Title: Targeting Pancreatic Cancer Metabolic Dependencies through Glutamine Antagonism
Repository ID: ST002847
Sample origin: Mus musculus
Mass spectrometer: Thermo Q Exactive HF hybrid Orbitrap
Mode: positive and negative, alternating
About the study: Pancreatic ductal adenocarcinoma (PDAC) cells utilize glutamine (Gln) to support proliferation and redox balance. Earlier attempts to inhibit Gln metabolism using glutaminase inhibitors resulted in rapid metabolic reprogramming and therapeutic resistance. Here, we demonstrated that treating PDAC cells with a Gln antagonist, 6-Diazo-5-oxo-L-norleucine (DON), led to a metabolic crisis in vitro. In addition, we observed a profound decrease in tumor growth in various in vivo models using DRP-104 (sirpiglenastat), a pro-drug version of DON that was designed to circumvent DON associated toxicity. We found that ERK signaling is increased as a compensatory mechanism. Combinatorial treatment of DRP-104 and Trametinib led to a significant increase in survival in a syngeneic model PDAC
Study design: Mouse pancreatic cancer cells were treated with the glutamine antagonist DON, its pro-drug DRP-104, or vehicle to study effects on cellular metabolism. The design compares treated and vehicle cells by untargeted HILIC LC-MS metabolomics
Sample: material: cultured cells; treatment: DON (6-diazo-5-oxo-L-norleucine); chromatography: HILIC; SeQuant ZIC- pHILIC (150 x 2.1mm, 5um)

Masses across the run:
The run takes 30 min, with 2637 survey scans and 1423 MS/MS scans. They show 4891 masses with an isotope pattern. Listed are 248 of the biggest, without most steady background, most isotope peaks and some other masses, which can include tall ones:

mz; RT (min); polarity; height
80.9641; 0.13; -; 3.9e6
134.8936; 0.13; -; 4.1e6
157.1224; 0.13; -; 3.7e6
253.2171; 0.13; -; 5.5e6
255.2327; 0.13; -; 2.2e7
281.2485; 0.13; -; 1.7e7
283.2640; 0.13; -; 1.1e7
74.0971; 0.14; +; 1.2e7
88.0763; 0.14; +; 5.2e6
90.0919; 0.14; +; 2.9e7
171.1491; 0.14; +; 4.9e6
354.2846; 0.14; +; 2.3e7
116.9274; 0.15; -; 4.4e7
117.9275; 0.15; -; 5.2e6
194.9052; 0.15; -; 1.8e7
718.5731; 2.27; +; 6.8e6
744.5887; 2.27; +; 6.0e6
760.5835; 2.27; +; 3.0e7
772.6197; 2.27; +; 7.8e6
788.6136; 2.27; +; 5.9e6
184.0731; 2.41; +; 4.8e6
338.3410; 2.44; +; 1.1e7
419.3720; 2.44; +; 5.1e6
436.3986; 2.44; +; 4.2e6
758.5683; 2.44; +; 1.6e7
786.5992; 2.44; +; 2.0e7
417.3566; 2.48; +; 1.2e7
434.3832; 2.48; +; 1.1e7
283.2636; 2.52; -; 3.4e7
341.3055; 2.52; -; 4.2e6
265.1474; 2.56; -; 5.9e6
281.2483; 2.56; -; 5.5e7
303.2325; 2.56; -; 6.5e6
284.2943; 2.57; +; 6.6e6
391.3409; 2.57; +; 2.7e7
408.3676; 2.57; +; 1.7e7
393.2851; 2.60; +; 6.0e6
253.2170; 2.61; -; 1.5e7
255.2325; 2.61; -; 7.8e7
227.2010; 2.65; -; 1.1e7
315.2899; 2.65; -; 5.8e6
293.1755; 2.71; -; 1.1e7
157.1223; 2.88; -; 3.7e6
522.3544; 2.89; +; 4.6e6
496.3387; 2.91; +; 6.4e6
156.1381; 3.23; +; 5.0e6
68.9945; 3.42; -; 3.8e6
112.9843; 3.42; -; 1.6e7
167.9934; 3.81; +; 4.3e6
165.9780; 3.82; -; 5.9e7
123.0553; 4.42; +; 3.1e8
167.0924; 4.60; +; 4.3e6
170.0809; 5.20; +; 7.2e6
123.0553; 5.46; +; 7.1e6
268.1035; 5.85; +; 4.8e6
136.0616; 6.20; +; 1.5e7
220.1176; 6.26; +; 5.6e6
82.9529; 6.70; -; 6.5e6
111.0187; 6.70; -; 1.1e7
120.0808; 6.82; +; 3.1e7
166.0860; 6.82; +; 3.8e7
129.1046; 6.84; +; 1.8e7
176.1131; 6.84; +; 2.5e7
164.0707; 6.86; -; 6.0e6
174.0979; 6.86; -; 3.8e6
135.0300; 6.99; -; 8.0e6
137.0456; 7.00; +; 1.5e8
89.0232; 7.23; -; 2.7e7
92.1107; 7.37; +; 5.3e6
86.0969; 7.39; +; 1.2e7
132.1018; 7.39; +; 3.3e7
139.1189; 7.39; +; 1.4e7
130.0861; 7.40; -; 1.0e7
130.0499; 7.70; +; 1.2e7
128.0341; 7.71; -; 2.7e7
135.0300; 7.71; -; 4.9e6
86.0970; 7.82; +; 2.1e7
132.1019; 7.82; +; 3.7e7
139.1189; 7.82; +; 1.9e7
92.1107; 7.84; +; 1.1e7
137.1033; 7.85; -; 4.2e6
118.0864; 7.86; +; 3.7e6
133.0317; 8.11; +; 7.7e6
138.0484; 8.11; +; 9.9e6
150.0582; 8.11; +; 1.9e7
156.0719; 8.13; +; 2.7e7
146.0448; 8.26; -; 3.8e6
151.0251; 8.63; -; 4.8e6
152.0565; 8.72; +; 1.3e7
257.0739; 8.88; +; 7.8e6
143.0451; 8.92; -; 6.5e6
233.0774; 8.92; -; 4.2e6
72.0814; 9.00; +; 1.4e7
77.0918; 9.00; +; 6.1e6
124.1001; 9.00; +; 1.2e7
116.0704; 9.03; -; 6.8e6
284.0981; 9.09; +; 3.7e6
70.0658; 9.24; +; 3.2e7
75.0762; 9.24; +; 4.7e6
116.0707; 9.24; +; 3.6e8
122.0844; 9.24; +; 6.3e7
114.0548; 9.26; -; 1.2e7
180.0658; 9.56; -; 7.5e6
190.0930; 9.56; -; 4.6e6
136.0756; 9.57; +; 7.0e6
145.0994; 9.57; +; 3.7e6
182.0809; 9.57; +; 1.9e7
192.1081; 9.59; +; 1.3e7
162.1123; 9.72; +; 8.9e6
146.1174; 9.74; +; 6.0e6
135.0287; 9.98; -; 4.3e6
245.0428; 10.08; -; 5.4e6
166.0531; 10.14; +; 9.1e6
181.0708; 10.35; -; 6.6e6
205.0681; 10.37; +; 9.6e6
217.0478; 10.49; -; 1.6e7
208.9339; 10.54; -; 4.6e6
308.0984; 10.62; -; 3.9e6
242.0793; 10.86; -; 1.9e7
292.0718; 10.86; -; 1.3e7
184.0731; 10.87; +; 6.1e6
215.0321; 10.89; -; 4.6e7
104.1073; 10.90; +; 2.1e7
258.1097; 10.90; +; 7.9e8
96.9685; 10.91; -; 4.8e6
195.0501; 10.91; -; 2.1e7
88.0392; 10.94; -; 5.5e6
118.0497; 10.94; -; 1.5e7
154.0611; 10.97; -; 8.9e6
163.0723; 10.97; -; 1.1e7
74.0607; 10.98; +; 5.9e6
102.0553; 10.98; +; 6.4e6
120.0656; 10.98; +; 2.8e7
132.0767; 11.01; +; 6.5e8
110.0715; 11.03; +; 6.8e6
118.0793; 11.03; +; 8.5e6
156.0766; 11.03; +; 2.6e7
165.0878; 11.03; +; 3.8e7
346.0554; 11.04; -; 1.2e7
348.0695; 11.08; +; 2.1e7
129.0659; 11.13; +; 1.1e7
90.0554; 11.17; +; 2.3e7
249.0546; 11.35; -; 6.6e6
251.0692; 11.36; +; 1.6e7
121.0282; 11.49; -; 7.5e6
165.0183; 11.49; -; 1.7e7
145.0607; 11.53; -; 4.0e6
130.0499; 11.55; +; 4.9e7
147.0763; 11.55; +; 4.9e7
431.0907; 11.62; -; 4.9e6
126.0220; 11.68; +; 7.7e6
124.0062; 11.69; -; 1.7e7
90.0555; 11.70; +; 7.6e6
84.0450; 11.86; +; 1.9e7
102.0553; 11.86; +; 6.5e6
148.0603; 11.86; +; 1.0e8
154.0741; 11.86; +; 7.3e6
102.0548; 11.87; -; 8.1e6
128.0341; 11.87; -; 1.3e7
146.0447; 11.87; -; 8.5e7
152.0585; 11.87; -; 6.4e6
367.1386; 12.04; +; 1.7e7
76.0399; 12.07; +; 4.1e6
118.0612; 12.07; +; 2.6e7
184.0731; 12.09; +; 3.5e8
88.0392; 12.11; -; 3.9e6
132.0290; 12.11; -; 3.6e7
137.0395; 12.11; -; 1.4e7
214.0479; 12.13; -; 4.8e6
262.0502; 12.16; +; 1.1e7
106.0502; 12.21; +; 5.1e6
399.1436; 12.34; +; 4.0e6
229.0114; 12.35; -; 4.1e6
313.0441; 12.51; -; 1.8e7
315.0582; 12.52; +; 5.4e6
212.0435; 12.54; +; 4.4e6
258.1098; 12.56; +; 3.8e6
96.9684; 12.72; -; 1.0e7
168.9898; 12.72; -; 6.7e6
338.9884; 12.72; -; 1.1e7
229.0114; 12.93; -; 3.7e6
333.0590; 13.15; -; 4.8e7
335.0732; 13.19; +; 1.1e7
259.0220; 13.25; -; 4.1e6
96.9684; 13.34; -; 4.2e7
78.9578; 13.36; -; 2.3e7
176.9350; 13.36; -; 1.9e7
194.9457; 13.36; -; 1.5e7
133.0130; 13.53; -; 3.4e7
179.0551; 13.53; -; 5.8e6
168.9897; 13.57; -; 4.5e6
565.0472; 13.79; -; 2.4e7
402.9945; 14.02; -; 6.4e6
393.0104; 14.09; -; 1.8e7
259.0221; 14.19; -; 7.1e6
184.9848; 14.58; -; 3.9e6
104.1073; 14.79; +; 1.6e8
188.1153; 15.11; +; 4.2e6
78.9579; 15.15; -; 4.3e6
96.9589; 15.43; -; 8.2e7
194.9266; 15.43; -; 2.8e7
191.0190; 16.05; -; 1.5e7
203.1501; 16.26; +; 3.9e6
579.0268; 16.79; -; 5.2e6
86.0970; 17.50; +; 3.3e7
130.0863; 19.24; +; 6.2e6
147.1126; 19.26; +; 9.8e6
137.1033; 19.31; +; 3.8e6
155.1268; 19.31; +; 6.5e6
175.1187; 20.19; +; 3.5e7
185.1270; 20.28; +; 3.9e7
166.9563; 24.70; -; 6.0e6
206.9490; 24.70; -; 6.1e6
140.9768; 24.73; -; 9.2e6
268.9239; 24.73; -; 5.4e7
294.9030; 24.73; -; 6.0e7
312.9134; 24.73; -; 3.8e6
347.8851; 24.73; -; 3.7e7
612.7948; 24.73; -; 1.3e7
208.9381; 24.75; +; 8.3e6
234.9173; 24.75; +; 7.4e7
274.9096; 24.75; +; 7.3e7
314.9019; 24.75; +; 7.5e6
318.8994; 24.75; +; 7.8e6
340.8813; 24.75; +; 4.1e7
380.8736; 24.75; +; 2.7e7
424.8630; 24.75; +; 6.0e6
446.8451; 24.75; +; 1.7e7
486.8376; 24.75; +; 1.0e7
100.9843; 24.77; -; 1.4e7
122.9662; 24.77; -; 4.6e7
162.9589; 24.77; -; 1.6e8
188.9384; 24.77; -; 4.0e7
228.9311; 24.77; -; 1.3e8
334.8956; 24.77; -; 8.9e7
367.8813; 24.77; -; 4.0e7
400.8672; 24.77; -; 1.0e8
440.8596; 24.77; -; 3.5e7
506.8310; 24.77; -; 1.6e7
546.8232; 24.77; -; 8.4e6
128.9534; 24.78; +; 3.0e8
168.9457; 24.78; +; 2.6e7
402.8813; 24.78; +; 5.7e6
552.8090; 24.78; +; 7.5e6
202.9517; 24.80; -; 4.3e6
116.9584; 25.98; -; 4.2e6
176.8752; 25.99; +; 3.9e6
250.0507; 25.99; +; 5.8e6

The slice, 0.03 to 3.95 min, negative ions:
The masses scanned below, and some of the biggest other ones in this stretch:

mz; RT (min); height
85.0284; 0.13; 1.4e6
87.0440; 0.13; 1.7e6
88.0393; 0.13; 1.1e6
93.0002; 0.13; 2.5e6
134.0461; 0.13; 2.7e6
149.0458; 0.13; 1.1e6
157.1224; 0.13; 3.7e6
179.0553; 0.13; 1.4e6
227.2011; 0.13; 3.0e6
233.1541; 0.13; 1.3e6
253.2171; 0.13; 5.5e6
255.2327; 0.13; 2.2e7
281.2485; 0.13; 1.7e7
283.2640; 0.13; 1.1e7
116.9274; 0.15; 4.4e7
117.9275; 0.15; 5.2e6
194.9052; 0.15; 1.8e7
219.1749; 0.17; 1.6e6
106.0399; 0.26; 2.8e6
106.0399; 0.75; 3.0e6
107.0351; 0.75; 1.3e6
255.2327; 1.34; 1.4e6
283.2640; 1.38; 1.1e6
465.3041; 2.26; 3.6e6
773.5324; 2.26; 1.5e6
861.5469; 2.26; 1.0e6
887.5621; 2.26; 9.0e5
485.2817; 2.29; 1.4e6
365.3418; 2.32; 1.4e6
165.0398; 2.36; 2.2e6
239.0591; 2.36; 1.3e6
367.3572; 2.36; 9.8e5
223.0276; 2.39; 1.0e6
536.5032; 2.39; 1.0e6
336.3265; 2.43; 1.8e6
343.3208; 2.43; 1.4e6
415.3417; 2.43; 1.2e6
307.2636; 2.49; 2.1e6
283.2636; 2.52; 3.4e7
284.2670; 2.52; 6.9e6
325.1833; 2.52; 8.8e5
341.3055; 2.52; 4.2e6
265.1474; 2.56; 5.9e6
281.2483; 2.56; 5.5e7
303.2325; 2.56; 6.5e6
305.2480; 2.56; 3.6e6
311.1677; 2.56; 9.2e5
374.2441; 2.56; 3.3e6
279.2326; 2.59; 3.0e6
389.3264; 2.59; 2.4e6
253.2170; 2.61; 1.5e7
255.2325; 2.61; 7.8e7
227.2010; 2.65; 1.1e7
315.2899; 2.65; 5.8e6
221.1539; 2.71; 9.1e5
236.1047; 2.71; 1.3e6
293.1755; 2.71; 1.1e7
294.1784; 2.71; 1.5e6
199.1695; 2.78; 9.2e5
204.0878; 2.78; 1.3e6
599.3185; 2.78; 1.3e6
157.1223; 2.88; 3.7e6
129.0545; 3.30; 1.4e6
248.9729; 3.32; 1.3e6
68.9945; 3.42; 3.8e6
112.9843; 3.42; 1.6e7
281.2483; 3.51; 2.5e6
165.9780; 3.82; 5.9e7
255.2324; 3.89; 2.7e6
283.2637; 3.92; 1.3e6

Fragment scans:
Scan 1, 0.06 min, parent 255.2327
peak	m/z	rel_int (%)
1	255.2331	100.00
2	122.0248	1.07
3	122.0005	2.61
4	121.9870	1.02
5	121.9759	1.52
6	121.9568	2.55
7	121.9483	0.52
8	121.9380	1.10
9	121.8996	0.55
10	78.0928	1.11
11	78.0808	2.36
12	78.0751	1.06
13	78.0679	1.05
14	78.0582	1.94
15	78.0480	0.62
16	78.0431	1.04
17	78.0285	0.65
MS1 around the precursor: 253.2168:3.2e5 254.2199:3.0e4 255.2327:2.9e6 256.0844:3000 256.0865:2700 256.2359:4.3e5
Best ion formula, uncertain: C16H31O2-. This scan alone may not settle the call.

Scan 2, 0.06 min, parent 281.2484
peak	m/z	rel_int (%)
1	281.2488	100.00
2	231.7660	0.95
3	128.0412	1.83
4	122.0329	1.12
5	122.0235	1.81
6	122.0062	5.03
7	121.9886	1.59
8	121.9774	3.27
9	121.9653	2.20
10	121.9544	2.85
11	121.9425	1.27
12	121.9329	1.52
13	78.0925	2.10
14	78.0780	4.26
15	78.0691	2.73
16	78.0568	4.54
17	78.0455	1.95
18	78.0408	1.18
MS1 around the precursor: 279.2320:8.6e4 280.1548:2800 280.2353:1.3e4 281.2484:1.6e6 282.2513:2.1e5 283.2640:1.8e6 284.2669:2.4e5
Best ion formula, uncertain: C18H33O2-.

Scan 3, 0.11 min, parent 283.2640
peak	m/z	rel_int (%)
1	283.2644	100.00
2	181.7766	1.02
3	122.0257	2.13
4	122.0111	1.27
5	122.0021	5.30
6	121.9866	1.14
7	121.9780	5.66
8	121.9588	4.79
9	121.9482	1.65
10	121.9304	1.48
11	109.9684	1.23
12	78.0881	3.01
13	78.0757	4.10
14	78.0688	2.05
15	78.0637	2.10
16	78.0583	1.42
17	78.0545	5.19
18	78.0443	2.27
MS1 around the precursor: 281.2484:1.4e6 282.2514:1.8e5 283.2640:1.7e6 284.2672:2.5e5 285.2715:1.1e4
Best ion formula, uncertain: C18H35O2-.

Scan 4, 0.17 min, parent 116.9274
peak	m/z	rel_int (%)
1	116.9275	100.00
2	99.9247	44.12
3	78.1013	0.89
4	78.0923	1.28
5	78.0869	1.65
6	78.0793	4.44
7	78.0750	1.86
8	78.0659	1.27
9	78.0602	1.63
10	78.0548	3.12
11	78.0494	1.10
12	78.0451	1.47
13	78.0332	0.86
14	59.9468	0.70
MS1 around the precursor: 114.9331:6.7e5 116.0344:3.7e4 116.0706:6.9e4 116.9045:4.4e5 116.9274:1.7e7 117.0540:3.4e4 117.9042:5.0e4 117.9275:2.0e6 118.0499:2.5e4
Reads as inorganic or metal-containing ion. This scan alone may not settle the call.

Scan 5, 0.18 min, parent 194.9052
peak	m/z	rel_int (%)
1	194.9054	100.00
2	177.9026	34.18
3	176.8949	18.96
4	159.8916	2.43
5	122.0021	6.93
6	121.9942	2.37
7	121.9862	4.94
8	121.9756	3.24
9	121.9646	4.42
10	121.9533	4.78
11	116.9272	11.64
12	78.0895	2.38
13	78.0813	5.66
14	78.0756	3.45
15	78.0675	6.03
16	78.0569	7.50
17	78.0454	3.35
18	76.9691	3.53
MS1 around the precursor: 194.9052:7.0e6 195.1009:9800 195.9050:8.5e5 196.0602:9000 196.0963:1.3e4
Reads as inorganic or metal-containing ion. This scan alone may not settle the call.

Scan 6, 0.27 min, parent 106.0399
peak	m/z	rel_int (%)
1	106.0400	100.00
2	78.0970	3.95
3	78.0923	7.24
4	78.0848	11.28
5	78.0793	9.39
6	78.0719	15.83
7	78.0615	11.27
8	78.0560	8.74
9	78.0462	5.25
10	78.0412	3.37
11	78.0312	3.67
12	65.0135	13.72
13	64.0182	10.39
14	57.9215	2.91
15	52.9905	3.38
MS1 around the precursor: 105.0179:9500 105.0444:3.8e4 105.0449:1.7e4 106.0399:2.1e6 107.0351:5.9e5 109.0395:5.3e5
Precursor loses CO to 78.0462. No confident formula. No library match.

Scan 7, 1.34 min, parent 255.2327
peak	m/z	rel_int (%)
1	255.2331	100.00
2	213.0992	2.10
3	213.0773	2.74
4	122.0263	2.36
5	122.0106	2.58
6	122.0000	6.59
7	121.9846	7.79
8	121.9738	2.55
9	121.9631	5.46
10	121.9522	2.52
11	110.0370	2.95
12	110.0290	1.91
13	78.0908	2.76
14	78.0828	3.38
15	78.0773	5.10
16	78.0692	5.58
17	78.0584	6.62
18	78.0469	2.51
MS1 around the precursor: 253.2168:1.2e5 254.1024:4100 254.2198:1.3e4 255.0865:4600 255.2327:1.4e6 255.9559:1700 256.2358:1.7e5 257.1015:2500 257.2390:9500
Best ion formula, uncertain: C16H31O2-.

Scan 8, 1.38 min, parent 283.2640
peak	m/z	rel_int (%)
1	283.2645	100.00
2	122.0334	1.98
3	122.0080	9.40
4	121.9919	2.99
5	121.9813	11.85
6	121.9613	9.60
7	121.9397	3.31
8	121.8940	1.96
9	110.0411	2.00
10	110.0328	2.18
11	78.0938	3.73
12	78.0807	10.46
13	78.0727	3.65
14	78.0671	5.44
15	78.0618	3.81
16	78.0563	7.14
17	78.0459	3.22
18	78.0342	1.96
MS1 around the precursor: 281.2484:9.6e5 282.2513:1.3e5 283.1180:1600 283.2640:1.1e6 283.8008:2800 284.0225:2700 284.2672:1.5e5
Best ion formula, uncertain: C18H35O2-.

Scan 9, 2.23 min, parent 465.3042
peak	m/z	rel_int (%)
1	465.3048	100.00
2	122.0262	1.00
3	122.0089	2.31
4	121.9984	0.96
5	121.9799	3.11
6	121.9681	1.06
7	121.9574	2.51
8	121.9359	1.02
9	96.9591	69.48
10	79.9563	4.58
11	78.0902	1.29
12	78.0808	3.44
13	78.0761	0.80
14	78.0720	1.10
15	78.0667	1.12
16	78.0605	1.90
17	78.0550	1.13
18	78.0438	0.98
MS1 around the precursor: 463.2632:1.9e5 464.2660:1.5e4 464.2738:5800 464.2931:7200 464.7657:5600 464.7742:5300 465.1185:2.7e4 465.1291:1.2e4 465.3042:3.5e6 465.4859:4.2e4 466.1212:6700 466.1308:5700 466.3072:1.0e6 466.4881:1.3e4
Best ion formula, uncertain: C27H45O4S-.

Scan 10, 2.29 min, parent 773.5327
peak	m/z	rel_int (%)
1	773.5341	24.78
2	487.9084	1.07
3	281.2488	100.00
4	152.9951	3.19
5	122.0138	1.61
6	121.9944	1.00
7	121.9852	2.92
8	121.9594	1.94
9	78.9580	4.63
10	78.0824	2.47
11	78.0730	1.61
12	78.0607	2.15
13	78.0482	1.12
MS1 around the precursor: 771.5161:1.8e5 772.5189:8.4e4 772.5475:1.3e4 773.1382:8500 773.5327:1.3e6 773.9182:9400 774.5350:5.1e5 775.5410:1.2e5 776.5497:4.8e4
The ion is C42H78O10P-.

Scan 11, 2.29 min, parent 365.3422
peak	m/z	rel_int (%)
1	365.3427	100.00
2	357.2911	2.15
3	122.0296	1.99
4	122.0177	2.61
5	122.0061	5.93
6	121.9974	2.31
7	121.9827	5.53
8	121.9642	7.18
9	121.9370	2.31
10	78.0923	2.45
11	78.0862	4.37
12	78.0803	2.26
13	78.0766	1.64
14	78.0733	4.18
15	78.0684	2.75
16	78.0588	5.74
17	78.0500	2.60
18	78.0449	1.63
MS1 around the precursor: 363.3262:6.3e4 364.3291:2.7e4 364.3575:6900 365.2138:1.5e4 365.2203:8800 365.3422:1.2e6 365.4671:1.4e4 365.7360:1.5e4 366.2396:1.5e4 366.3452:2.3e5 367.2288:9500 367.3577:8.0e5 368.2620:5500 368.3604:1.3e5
Best ion formula, uncertain: C24H45O2-.

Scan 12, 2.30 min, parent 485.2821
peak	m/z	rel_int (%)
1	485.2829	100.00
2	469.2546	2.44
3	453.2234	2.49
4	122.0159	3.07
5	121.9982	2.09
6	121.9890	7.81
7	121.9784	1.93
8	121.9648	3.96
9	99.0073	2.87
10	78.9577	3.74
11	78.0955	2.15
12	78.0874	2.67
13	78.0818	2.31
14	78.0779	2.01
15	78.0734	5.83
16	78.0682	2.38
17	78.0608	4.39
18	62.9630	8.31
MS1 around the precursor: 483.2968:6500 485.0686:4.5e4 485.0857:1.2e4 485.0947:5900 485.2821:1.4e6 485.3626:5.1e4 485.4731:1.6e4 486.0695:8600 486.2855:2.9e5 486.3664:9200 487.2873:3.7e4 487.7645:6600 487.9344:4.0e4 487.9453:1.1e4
Best ion formula, uncertain: C29H42O4P-.

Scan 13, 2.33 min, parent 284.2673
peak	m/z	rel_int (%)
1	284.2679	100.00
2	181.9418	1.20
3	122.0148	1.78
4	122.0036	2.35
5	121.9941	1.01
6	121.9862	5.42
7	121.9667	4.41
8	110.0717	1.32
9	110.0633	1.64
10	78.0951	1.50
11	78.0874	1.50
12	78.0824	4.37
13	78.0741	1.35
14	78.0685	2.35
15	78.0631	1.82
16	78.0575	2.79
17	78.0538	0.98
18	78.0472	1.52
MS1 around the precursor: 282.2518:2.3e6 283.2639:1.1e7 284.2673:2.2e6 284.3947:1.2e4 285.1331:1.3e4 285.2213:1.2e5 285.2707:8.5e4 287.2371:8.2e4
Best ion formula, uncertain: C18H35O2-. The selected precursor is its M+1 isotope peak.

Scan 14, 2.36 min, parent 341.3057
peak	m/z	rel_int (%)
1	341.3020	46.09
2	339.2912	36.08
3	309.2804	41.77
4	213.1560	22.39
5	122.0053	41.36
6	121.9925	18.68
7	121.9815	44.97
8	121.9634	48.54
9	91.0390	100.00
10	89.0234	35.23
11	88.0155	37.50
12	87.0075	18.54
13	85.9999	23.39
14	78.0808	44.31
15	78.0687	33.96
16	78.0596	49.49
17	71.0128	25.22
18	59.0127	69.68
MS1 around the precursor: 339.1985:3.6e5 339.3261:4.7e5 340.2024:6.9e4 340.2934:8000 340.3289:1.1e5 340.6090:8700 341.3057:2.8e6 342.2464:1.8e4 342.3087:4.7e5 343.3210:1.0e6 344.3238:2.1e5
The ion is C21H41O3-.

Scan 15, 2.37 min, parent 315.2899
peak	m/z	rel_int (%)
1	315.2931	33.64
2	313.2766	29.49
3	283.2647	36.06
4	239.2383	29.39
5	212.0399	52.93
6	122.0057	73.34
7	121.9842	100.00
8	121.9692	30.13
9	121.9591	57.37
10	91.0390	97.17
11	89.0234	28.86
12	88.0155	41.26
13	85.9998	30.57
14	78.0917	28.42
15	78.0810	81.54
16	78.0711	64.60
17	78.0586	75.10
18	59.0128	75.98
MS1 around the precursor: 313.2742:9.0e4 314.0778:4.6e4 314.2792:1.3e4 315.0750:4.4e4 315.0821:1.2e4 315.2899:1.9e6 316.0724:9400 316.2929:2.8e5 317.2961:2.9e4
Best ion formula, uncertain: C19H39O3-. Much of the strong signal is not assigned to this ion.

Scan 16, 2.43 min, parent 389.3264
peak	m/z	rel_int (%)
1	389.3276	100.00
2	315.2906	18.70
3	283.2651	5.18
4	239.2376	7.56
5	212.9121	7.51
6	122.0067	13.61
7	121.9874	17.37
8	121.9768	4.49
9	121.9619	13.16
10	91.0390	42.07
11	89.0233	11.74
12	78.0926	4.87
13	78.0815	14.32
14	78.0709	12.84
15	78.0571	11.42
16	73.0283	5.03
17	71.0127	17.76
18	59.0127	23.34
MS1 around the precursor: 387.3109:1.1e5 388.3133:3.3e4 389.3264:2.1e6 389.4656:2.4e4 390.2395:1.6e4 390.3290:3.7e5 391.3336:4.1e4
Best ion formula, uncertain: C22H45O5-.

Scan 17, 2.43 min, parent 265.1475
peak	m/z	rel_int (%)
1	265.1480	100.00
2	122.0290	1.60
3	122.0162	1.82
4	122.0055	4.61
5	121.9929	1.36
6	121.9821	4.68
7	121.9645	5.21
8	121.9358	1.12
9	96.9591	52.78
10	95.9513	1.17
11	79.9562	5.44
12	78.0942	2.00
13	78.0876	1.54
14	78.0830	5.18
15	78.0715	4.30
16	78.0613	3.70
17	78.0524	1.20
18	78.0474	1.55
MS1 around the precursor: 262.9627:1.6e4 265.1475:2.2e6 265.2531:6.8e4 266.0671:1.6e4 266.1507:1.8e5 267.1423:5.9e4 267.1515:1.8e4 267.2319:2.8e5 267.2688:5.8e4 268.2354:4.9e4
The ion is C12H25O4S-. This scan alone may not settle the call.

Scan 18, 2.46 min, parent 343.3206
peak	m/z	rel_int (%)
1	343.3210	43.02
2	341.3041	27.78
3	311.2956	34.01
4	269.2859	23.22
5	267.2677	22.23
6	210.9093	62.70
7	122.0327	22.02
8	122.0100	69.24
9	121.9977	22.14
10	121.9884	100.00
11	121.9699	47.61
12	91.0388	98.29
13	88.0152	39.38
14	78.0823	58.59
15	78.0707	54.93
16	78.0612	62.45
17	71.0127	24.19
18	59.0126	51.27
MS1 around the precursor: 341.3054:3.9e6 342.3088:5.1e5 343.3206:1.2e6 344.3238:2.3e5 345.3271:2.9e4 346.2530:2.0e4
Best ion formula, uncertain: C21H43O3-. Much of the strong signal is not assigned to this ion.

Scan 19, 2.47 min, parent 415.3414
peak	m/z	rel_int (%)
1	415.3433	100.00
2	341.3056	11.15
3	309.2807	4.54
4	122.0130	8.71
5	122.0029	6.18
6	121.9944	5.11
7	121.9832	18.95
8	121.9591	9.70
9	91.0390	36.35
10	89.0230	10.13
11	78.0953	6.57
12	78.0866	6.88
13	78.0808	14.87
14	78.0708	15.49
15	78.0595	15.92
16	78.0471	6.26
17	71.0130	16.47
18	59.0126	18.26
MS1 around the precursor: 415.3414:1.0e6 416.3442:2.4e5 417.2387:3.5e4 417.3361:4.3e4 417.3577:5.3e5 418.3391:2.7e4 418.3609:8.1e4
The ion is C24H47O5-.

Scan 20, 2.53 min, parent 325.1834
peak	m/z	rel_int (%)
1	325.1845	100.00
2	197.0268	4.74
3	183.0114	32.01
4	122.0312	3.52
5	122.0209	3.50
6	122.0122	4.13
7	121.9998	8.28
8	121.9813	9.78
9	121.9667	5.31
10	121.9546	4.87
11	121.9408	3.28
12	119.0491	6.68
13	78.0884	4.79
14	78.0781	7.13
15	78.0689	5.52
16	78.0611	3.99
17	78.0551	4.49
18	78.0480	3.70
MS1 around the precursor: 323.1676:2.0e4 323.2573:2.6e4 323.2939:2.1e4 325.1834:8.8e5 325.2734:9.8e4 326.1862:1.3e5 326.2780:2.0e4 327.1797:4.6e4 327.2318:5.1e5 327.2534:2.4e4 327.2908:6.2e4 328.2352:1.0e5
The ion is C18H29O3S-. This scan alone may not settle the call.

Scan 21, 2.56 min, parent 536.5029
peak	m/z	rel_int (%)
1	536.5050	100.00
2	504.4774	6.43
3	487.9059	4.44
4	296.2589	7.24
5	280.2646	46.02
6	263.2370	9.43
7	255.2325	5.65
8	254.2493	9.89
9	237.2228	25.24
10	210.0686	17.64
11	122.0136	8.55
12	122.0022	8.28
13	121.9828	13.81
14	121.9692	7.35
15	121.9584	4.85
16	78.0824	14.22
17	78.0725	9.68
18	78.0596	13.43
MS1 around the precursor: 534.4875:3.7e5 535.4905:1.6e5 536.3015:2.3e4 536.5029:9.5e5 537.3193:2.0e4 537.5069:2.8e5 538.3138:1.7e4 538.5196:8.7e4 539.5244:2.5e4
The ion is C34H66NO3-. This scan alone may not settle the call.

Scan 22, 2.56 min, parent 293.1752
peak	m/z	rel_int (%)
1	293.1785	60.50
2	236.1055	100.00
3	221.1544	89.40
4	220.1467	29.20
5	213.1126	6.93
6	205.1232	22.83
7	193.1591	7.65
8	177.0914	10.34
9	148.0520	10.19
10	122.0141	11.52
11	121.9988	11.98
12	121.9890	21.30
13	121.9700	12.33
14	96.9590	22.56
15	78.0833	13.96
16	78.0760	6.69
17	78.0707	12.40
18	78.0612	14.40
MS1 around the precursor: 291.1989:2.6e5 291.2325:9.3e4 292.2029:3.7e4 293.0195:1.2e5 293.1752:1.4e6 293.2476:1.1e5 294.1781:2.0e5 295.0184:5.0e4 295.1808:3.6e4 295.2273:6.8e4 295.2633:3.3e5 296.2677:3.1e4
The ion is C17H25O4-.

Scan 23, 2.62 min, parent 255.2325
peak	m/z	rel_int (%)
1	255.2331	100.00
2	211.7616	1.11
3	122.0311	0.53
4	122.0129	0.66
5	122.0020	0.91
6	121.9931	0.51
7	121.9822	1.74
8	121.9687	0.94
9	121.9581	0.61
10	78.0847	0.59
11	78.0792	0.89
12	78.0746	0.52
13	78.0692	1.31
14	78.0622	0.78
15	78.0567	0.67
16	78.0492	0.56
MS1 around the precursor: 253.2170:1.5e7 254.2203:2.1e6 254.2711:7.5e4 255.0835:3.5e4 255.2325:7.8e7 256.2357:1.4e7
Best ion formula, uncertain: C16H31O2-. This scan alone may not settle the call.

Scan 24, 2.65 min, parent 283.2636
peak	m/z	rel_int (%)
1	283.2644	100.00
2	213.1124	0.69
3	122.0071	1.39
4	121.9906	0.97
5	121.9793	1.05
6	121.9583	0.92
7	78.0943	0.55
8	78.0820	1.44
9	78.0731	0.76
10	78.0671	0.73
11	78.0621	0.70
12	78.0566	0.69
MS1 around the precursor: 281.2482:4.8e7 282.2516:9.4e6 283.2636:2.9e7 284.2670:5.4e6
Best ion formula, uncertain: C18H35O2-.

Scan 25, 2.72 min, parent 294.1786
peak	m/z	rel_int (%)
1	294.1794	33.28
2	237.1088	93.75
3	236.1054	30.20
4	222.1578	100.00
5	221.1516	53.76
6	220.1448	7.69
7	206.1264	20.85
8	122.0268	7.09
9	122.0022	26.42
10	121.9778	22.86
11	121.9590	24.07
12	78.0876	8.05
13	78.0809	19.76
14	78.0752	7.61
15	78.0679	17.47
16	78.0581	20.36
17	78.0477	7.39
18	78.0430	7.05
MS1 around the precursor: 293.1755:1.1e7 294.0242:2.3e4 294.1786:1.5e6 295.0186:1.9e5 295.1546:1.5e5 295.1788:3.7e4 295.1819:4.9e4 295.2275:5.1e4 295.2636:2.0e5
The ion is C17H25O4-. The selected precursor is its M+1 isotope peak.

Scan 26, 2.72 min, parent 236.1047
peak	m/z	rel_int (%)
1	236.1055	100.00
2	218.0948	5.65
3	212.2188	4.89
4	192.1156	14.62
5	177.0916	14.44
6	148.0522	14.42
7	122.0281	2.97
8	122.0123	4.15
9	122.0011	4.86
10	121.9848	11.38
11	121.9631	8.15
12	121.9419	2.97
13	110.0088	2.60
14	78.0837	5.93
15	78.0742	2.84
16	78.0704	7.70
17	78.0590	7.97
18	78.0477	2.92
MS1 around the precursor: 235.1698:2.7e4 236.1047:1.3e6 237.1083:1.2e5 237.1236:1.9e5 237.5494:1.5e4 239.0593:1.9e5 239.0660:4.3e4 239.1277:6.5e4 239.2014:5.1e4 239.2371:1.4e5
Precursor loses H2O to 218.0948, CO2 to 192.1156. No confident formula. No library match.

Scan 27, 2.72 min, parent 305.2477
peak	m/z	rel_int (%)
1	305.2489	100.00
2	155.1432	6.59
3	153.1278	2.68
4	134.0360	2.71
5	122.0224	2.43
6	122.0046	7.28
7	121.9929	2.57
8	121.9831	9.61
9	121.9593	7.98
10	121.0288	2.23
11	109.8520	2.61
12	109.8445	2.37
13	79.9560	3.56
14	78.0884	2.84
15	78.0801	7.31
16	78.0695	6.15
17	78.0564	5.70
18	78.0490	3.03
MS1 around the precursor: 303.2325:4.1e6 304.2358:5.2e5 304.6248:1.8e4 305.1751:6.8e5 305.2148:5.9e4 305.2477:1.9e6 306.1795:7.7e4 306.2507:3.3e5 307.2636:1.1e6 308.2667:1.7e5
Best ion formula, uncertain: C20H33O2-.

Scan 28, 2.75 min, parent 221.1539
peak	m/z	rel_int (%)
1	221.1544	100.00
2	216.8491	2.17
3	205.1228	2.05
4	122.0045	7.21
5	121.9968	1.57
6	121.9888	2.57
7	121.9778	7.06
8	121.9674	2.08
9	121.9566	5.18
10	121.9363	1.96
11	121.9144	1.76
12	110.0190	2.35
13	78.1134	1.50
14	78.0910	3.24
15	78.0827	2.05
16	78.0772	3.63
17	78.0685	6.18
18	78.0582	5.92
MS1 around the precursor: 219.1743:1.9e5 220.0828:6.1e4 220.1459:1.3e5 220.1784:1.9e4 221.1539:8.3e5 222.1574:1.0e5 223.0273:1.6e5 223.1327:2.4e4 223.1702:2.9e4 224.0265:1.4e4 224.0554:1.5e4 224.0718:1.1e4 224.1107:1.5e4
The ion is C14H21O2-. Possibly formed in the source.

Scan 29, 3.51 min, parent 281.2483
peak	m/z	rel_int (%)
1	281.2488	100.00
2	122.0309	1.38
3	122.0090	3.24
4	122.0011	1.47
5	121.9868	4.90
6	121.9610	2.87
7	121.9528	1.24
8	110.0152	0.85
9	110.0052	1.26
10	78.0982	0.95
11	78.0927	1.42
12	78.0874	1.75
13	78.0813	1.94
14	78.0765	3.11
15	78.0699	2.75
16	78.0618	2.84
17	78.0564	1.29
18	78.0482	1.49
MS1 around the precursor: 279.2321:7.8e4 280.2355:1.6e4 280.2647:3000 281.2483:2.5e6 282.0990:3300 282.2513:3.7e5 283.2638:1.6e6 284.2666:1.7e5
Best ion formula, uncertain: C18H33O2-.

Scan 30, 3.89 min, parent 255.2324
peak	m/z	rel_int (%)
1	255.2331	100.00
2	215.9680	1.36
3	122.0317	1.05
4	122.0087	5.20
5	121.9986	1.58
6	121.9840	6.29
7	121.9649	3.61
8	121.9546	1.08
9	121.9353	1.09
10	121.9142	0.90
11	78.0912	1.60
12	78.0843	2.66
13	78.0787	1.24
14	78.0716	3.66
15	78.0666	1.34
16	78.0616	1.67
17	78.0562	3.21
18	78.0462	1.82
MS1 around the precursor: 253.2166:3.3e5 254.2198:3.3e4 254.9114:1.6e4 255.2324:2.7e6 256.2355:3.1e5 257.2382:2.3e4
Best ion formula, uncertain: C16H31O2-.

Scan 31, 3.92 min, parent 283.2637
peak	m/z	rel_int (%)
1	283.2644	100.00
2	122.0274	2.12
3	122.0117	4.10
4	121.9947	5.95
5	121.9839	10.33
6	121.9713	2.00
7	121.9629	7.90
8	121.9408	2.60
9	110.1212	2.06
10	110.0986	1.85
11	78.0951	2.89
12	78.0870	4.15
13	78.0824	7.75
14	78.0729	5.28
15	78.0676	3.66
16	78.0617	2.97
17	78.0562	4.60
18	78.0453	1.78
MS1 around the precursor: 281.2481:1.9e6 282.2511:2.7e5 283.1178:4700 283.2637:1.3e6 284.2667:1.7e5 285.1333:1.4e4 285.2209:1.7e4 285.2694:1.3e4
Best ion formula, uncertain: C18H35O2-.

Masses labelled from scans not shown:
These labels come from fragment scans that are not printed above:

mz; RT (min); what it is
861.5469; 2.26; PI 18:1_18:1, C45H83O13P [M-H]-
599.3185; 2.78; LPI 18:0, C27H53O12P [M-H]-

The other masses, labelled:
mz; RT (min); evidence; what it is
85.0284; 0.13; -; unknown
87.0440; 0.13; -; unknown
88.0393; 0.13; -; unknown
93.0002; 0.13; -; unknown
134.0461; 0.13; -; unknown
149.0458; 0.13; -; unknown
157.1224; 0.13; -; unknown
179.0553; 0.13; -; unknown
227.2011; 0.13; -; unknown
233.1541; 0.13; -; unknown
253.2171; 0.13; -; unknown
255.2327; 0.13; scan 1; tentatively C16H31O2-
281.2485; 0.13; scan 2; tentatively C18H33O2-
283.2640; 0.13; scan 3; tentatively C18H35O2-
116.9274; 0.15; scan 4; probably an inorganic or metal-containing ion
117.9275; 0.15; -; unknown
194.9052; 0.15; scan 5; probably an inorganic or metal-containing ion
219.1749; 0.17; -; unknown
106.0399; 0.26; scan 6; unknown
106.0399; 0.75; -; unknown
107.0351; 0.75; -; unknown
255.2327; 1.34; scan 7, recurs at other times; tentatively C16H31O2- (perhaps background, or a peak's tail)
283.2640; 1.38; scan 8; tentatively C18H35O2-
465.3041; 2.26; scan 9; tentatively C27H45O4S-
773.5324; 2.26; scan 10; probably C42H78O10P-
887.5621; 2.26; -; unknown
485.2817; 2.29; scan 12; tentatively C29H42O4P-
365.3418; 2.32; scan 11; tentatively C24H45O2-
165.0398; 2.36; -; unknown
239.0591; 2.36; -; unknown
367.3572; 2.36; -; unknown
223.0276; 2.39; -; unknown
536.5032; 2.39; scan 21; probably C34H66NO3-
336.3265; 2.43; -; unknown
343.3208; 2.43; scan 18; tentatively C21H43O3- (the spectrum may be mixed)
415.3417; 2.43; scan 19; probably C24H47O5-
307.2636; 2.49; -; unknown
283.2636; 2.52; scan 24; tentatively C18H35O2-
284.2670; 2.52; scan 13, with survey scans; probably an isotope peak of 283.2636
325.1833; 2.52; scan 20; probably C18H29O3S-
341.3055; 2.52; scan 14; probably C21H41O3-
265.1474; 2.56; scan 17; probably C12H25O4S-
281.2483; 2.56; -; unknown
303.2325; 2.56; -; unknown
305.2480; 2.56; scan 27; tentatively C20H33O2-
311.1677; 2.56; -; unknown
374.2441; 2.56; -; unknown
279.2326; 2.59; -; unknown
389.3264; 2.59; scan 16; tentatively C22H45O5-
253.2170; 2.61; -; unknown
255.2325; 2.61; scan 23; tentatively C16H31O2-
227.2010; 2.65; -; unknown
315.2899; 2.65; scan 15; tentatively C19H39O3- (the spectrum may be mixed)
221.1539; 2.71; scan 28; probably C14H21O2-
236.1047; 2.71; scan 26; unknown
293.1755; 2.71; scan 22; probably C17H25O4-
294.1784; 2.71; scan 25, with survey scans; probably an isotope peak of 293.1755
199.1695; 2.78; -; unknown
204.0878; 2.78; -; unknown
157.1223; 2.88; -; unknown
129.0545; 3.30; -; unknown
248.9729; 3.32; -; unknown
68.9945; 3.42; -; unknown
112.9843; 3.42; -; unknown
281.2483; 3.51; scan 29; tentatively C18H33O2-
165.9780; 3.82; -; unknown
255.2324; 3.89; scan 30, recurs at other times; tentatively C16H31O2- (perhaps background, or a peak's tail)
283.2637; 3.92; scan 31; tentatively C18H35O2-